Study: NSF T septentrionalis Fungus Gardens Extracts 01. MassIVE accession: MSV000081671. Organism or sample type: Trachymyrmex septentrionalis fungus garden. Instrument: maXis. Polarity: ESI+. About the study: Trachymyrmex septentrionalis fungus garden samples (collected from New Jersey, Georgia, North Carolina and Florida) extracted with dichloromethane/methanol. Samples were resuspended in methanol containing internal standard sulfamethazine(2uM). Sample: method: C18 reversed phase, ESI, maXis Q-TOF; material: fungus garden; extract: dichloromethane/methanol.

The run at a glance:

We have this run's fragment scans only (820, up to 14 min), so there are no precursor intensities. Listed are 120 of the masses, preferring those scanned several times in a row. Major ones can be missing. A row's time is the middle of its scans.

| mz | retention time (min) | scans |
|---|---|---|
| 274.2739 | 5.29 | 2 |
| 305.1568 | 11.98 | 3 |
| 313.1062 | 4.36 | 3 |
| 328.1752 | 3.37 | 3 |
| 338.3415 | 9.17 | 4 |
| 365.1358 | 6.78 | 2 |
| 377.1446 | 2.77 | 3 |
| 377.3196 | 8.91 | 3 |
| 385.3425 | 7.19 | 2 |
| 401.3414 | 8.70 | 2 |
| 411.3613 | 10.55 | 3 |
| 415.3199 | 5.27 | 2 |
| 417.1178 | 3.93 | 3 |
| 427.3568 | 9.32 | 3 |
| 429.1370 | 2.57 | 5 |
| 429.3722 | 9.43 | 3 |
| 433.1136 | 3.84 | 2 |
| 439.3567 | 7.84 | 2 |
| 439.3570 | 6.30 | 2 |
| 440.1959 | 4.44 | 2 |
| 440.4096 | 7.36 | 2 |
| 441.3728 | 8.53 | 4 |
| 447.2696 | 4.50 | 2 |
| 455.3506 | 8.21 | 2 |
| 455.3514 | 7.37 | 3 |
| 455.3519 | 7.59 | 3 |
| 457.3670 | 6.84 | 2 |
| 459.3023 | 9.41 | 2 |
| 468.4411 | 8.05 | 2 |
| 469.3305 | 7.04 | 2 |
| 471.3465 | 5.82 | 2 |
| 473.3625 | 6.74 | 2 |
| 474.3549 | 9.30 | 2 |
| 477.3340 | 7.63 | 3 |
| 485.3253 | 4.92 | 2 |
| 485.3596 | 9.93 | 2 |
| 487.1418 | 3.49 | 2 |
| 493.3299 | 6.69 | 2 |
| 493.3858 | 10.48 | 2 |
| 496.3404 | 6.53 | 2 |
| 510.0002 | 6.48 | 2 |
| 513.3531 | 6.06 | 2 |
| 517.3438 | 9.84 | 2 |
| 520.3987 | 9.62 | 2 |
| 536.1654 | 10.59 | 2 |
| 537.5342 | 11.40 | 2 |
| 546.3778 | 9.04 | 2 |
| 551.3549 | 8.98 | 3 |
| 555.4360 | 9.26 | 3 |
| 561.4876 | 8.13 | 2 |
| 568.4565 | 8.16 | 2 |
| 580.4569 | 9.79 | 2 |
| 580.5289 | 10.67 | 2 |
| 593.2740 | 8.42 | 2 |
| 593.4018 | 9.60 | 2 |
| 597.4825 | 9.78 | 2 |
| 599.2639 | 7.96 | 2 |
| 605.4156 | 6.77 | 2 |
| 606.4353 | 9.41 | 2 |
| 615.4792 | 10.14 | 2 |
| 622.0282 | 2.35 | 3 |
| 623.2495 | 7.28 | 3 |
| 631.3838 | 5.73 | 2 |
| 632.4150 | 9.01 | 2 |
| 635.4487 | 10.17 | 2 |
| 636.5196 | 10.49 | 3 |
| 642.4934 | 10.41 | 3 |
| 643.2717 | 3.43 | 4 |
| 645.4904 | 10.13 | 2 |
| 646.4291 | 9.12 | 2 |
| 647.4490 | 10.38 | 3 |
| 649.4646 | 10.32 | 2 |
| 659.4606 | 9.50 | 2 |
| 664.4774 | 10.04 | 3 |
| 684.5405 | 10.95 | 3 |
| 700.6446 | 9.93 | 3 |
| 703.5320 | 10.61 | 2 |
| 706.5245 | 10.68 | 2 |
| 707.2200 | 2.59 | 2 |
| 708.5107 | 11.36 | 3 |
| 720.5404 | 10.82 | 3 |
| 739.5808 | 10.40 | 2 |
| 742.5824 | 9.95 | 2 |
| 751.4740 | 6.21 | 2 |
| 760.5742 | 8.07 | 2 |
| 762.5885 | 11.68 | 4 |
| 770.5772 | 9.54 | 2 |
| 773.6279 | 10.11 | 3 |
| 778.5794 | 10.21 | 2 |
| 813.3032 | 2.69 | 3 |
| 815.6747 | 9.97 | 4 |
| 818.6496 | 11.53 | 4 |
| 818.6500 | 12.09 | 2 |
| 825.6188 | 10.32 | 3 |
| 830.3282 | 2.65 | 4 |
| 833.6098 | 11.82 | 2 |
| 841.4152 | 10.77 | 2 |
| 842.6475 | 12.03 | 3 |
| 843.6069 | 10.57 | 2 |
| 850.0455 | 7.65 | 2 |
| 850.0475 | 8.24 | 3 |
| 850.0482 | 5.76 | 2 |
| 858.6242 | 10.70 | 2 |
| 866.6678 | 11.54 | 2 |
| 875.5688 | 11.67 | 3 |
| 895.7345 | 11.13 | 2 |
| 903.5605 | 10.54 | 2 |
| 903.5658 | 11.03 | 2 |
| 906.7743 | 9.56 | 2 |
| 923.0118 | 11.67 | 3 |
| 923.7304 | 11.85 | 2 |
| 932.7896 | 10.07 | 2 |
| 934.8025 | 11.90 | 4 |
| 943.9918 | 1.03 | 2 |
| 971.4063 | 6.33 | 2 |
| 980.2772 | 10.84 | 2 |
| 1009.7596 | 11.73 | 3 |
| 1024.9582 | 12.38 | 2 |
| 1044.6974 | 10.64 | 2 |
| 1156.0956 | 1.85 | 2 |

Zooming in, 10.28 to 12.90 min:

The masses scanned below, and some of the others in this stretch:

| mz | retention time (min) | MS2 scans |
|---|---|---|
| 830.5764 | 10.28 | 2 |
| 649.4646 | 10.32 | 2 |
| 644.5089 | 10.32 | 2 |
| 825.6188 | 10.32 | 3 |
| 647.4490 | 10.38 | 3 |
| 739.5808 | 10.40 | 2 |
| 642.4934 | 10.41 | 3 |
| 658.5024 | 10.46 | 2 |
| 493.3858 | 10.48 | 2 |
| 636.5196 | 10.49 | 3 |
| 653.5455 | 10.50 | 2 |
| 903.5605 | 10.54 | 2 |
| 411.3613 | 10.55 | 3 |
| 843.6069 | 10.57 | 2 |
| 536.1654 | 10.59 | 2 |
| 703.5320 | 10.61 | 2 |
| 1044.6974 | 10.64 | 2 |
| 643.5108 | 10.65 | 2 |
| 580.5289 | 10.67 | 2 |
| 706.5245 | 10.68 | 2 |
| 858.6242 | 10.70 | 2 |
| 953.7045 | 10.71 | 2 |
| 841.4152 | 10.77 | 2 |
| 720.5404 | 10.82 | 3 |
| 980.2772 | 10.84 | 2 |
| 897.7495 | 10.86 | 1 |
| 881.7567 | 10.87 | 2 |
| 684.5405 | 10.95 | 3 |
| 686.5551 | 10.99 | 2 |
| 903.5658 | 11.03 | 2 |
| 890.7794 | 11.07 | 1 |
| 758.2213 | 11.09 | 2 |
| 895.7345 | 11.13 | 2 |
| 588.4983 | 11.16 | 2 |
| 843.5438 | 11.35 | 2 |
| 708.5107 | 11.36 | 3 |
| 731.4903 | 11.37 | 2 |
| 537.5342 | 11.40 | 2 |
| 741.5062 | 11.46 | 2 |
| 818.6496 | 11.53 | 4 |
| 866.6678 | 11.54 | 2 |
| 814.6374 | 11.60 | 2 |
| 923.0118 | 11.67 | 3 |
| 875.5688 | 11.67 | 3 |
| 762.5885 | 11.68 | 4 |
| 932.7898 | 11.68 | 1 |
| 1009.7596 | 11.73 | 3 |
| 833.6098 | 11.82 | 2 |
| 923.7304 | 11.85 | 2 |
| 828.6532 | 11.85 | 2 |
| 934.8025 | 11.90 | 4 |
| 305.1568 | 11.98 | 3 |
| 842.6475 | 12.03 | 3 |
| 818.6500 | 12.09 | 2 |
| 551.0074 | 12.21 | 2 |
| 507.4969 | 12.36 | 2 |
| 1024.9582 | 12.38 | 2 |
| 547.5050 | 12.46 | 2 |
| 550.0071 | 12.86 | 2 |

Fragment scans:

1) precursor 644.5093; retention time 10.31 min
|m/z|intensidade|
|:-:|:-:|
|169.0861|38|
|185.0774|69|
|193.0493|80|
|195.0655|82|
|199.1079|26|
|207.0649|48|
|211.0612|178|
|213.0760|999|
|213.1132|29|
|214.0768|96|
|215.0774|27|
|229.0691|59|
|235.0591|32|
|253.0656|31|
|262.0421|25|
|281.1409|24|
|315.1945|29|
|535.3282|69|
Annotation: Ion formula probably C36H70NO8+. A better scan would help confirm this.
Assigned peaks:
  213.0760 C10H13O5+
  207.0649 C11H11O4+
  195.0655 C10H11O4+
  193.0493 C10H9O4+

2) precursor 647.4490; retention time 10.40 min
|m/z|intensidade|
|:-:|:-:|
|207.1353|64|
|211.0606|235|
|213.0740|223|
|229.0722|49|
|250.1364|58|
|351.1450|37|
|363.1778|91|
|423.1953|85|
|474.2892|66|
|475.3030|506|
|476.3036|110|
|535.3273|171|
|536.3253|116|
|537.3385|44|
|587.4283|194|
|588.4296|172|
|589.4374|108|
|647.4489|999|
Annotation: C36H64NaO8+; most likely C36H64O8 as [M+Na]+. No structure assigned.
Assigned peaks:
  647.4489 C36H64NaO8+ precursor
  587.4283 C34H60NaO6+ (C2H4O2 lost)
  537.3385 C28H50NaO8+
  475.3030 C26H44NaO6+
  363.1778 C18H28NaO6+
  213.0740 C8H14NaO5+
  211.0606 C10H11O5+
  207.1353 C11H20NaO2+

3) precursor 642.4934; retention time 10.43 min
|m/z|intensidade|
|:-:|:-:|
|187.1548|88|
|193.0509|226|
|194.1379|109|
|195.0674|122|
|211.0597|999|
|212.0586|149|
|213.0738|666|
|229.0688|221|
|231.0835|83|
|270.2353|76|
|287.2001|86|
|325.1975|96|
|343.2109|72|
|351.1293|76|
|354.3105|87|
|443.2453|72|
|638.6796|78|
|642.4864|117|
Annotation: Appears at about the same time as scan 2, and together they fit one molecule, C36H64O8, as [M+Na]+ there and [M+NH4]+ here. That would make the ion C36H68NO8+.

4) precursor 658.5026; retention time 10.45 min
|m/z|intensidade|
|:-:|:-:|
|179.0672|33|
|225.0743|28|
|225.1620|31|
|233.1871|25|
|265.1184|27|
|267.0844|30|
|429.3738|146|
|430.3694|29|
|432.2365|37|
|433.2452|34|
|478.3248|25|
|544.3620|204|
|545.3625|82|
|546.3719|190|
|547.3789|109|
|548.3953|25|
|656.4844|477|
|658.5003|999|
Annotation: Ion formula probably C38H69NNaO6+. This ion alone may not settle the call.

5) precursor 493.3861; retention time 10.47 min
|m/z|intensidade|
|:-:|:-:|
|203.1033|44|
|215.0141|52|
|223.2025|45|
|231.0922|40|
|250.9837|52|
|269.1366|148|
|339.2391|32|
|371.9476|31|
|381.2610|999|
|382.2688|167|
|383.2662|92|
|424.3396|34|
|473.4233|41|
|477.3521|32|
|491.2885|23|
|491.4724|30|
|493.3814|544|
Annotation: No formula scored well. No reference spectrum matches.

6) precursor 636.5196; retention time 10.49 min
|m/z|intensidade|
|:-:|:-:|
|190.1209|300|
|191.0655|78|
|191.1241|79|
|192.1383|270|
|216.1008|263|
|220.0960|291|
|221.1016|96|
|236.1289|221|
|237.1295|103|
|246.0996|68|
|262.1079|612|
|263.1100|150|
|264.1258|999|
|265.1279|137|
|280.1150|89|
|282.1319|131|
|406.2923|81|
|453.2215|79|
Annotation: Ion formula probably C38H70NO6+. A better scan would help confirm this.

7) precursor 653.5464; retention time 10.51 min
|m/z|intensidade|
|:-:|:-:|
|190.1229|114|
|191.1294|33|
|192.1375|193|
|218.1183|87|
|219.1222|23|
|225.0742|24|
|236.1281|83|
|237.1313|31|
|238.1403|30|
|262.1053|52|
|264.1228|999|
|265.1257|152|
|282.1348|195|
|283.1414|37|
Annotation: Ion formula probably C38H73N2O6+. This ion alone may not settle the call.
Assigned peaks:
  264.1228 C14H18NO4+
  236.1281 C13H18NO3+
  218.1183 C13H16NO2+
  192.1375 C12H18NO+
  190.1229 C12H16NO+

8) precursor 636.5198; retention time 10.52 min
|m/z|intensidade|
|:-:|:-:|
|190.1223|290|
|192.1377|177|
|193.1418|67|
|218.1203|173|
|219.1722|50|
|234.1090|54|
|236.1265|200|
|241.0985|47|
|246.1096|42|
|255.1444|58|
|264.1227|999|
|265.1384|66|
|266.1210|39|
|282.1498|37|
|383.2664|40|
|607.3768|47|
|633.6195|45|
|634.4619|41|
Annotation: Ion formula probably C38H70NO6+. A better scan would help confirm this.
Assigned peaks:
  264.1227 C14H18NO4+
  192.1377 C12H18NO+
  190.1223 C12H16NO+

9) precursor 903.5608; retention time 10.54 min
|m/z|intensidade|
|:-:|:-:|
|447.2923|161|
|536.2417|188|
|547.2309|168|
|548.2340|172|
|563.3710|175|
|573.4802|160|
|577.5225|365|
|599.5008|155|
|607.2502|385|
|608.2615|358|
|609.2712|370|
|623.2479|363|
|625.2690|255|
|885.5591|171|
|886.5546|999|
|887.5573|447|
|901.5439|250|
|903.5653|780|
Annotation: Ion formula probably C55H75N4O7+. A better scan would help confirm this.

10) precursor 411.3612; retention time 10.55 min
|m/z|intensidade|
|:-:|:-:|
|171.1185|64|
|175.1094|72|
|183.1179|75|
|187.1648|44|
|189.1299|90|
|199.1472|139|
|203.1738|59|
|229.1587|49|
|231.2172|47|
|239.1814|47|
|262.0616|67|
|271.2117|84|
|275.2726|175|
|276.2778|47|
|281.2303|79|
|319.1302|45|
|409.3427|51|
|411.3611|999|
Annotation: Ion formula probably C29H47O+.

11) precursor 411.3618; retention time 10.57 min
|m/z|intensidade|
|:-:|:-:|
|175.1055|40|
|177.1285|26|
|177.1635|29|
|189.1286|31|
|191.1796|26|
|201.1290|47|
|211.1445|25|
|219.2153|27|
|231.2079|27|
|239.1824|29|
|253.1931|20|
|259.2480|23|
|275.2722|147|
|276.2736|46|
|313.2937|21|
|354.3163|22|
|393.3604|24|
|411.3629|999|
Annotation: Ion formula probably C29H47O+.

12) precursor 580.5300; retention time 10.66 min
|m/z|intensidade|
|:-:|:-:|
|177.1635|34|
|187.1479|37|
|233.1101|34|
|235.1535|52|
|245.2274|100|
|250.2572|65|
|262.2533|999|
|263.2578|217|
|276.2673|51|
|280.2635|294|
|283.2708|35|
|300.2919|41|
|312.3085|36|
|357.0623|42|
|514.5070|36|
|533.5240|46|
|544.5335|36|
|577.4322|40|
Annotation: Tentatively the lipid Cer 36:2;O3 (C36H69NO4, [M+H]+).
Assigned peaks:
  280.2635 C18H34NO+
  276.2673 C19H34N+
  262.2533 C18H32N+

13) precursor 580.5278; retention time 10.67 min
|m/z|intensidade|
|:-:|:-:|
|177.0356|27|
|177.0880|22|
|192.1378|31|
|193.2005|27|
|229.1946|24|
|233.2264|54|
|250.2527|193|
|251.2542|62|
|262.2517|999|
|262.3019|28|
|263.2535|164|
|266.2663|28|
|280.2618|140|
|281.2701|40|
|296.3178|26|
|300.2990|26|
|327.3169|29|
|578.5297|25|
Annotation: Ion formula probably C36H70NO4+. A better scan would help confirm this.
Assigned peaks:
  262.2517 C18H32N+
  250.2527 C17H32N+
  233.2264 C17H29+

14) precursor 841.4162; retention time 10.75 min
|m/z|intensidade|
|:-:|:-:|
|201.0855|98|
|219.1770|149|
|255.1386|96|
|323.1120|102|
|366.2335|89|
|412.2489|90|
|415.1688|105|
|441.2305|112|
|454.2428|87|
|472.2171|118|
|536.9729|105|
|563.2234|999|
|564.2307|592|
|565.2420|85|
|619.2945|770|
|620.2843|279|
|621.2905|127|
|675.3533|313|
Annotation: Ion formula probably C49H61O12+. A better scan would help confirm this.

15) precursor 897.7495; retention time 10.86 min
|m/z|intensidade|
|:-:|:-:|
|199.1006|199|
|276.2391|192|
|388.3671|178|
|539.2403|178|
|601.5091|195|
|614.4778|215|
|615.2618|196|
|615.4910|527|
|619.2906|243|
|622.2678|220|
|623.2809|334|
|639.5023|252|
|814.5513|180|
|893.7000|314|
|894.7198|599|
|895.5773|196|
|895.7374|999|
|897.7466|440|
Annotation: The ion is C55H102NaO7+. This ion alone may not settle the call.

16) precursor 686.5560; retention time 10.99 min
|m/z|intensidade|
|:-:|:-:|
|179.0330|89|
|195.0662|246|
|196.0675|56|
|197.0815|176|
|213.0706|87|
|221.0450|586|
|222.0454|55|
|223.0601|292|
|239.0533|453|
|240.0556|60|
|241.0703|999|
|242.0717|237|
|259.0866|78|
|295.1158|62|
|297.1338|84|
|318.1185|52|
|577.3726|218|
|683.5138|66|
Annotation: Ion formula probably C39H76NO8+. A better scan would help confirm this.
Assigned peaks:
  297.1338 C15H21O6+
  241.0703 C11H13O6+
  223.0601 C11H11O5+
  221.0450 C11H9O5+
  197.0815 C10H13O4+
  179.0330 C9H7O4+

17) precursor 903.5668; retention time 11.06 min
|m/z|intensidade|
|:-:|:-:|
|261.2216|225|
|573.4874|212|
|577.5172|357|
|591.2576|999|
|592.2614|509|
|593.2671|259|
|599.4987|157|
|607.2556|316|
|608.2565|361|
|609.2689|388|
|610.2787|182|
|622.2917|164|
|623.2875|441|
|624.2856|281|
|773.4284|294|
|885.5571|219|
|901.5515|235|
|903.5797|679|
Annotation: Ion formula probably C55H75N4O7+. A better scan would help confirm this.

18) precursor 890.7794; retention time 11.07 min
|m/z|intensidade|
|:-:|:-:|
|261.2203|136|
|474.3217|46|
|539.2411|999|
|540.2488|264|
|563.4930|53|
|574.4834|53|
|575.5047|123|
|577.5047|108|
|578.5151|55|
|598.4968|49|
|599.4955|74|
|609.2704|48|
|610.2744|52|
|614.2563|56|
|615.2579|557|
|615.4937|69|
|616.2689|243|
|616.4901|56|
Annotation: The ion is C55H104NO7+. A better scan would help confirm this. Some main peaks are unassigned, so the spectrum may be mixed.

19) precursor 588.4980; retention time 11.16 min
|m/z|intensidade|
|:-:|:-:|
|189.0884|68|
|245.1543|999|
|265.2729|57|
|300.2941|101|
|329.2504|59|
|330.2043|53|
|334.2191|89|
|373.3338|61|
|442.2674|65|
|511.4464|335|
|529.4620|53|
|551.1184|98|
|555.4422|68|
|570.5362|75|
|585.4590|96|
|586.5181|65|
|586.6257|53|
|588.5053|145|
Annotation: Ion formula probably C37H66NO4+. A better scan would help confirm this.
Assigned peaks:
  529.4620 C35H61O3+ (C2H5NO lost)
  245.1543 C16H21O2+

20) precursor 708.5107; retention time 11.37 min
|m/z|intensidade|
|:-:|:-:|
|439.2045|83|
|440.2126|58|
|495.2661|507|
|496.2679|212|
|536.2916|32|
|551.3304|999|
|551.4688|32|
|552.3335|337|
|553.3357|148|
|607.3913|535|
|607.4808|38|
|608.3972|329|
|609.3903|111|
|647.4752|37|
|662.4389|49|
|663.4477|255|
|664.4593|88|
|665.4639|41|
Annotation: Formula candidates: C44H71NO4P+, score 0.09. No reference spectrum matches.

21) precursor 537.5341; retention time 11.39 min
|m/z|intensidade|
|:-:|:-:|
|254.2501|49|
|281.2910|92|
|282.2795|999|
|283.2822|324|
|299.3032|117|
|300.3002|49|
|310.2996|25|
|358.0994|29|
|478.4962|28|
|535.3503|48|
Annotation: [M+H]+ of C34H68N2O2; a weak lead is N-[2-(hexadecanoylamino)ethyl]hexadecanamide, CCCCCCCCCCCCCCCC(=O)NCCNC(=O)CCCCCCCCCCCCCCC or something close to it. Likely class: Fatty Acyls. A better scan would help confirm this.
Assigned peaks:
  282.2795 C18H36NO+

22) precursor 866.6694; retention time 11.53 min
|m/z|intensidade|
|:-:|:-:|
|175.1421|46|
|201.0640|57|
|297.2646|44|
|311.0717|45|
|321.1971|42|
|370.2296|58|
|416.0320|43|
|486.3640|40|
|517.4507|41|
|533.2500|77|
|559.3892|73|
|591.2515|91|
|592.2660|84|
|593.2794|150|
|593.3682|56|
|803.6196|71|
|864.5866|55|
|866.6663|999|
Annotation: The ion is C48H93NNaO10+. This ion alone may not settle the call.

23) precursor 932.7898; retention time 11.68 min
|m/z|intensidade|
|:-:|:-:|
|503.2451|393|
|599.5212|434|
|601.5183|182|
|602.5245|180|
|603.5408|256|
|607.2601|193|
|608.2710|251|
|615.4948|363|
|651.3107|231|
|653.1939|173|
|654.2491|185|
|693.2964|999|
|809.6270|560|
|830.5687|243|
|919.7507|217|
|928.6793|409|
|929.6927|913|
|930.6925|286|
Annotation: Ion formula probably C57H106NO8+. The call may need more than this one scan. Some main peaks are unassigned, so the spectrum may be mixed.

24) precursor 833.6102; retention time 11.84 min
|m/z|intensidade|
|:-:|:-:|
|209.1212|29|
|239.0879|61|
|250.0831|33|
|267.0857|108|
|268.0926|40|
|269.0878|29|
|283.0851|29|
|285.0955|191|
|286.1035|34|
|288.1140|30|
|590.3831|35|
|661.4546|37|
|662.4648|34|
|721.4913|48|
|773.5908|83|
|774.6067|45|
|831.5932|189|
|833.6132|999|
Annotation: Neutral losses: C2H4O2 to 773.5908. No formula scored well. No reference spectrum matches.

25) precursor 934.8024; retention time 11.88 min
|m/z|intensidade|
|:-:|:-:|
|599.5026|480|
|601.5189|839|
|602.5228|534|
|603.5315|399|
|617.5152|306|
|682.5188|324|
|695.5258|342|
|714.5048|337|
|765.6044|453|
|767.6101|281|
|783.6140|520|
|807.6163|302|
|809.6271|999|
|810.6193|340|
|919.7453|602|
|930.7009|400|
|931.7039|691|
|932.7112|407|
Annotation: Ion formula probably C57H108NO8+. A better scan would help confirm this. Some main peaks are unassigned, so the spectrum may be mixed.

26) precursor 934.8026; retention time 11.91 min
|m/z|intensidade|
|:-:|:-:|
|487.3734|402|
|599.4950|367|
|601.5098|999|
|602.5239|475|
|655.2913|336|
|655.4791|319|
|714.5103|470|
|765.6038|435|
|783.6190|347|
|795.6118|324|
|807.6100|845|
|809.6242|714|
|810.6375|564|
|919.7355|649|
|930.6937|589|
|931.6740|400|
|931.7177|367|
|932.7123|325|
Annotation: Ion formula probably C57H108NO8+. A better scan would help confirm this. Some main peaks are unassigned, so the spectrum may be mixed.

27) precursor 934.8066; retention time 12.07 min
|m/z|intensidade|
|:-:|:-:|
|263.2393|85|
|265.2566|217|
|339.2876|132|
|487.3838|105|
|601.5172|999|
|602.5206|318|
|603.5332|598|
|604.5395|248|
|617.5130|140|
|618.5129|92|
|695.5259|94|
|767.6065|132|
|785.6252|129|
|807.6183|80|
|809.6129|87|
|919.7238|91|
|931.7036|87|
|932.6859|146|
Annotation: Ion formula probably C57H108NO8+.
Assigned peaks:
  617.5130 C39H69O5+
  603.5332 C39H71O4+
  601.5172 C39H69O4+
  339.2876 C21H39O3+

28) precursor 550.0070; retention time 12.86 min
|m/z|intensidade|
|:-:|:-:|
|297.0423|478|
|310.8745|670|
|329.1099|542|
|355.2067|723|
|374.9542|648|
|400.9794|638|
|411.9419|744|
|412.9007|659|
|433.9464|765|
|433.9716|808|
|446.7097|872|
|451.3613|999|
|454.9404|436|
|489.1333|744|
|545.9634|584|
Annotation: Likely inorganic or metal-containing ion.

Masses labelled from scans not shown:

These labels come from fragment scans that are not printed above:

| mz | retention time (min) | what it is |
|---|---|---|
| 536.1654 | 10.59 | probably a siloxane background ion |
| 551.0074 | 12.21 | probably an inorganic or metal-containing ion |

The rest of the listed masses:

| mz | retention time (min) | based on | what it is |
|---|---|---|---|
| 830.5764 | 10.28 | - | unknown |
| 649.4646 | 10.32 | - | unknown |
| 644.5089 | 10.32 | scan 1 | tentatively C36H70NO8+ |
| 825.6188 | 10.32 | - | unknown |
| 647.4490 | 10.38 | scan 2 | probably C36H64O8 [M+Na]+ |
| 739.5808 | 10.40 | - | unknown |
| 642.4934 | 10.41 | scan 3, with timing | probably [M+NH4]+ of the molecule that gives 647.4490 (C36H64O8) |
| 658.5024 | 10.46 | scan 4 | tentatively C38H69NNaO6+ |
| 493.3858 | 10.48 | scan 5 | unknown |
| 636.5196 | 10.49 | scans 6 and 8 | tentatively C38H70NO6+ |
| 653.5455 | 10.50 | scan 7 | tentatively C38H73N2O6+ |
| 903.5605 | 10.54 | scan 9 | tentatively C55H75N4O7+ |
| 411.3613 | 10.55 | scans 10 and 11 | tentatively C29H47O+ |
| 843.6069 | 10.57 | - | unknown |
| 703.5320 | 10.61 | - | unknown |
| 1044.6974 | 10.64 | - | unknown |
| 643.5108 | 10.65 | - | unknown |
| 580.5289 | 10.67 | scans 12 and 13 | tentatively Cer 36:2;O3, C36H69NO4 [M+H]+ |
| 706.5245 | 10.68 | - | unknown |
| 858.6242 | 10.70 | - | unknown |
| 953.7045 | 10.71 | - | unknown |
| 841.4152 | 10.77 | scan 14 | tentatively C49H61O12+ |
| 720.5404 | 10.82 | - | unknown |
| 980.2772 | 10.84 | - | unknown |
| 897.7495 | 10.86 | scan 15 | probably C55H102NaO7+ |
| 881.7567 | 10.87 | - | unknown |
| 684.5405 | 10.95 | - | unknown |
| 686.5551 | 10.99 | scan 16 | tentatively C39H76NO8+ |
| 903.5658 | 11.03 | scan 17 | tentatively C55H75N4O7+ |
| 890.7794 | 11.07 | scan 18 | probably C55H104NO7+ (the spectrum may be mixed) |
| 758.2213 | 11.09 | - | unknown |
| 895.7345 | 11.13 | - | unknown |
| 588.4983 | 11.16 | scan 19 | tentatively C37H66NO4+ |
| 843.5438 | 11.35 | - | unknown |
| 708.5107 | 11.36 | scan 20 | unknown |
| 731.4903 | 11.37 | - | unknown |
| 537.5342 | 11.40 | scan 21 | tentatively N-[2-(hexadecanoylamino)ethyl]hexadecanamide or an isomer, C34H68N2O2 [M+H]+, usually a lab contaminant |
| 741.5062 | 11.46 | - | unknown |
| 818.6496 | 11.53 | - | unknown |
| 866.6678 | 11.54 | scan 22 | probably C48H93NNaO10+ |
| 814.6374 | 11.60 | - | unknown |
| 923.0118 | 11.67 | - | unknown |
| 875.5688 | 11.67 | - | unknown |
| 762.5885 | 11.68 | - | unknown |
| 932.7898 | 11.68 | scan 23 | tentatively C57H106NO8+ (the spectrum may be mixed) |
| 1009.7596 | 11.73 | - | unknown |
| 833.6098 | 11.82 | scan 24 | unknown |
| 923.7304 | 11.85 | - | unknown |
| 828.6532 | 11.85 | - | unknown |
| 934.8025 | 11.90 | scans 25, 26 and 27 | tentatively C57H108NO8+ (the spectrum may be mixed) |
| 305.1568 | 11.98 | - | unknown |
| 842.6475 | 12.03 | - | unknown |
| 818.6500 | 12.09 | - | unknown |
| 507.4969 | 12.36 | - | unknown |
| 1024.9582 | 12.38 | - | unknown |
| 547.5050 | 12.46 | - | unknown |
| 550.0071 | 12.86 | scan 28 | probably an inorganic or metal-containing ion |

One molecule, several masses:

- At 10.38 min, 2 masses probably come from one molecule, C36H64O8: 647.4490 [M+Na]+ and 642.4934 [M+NH4]+.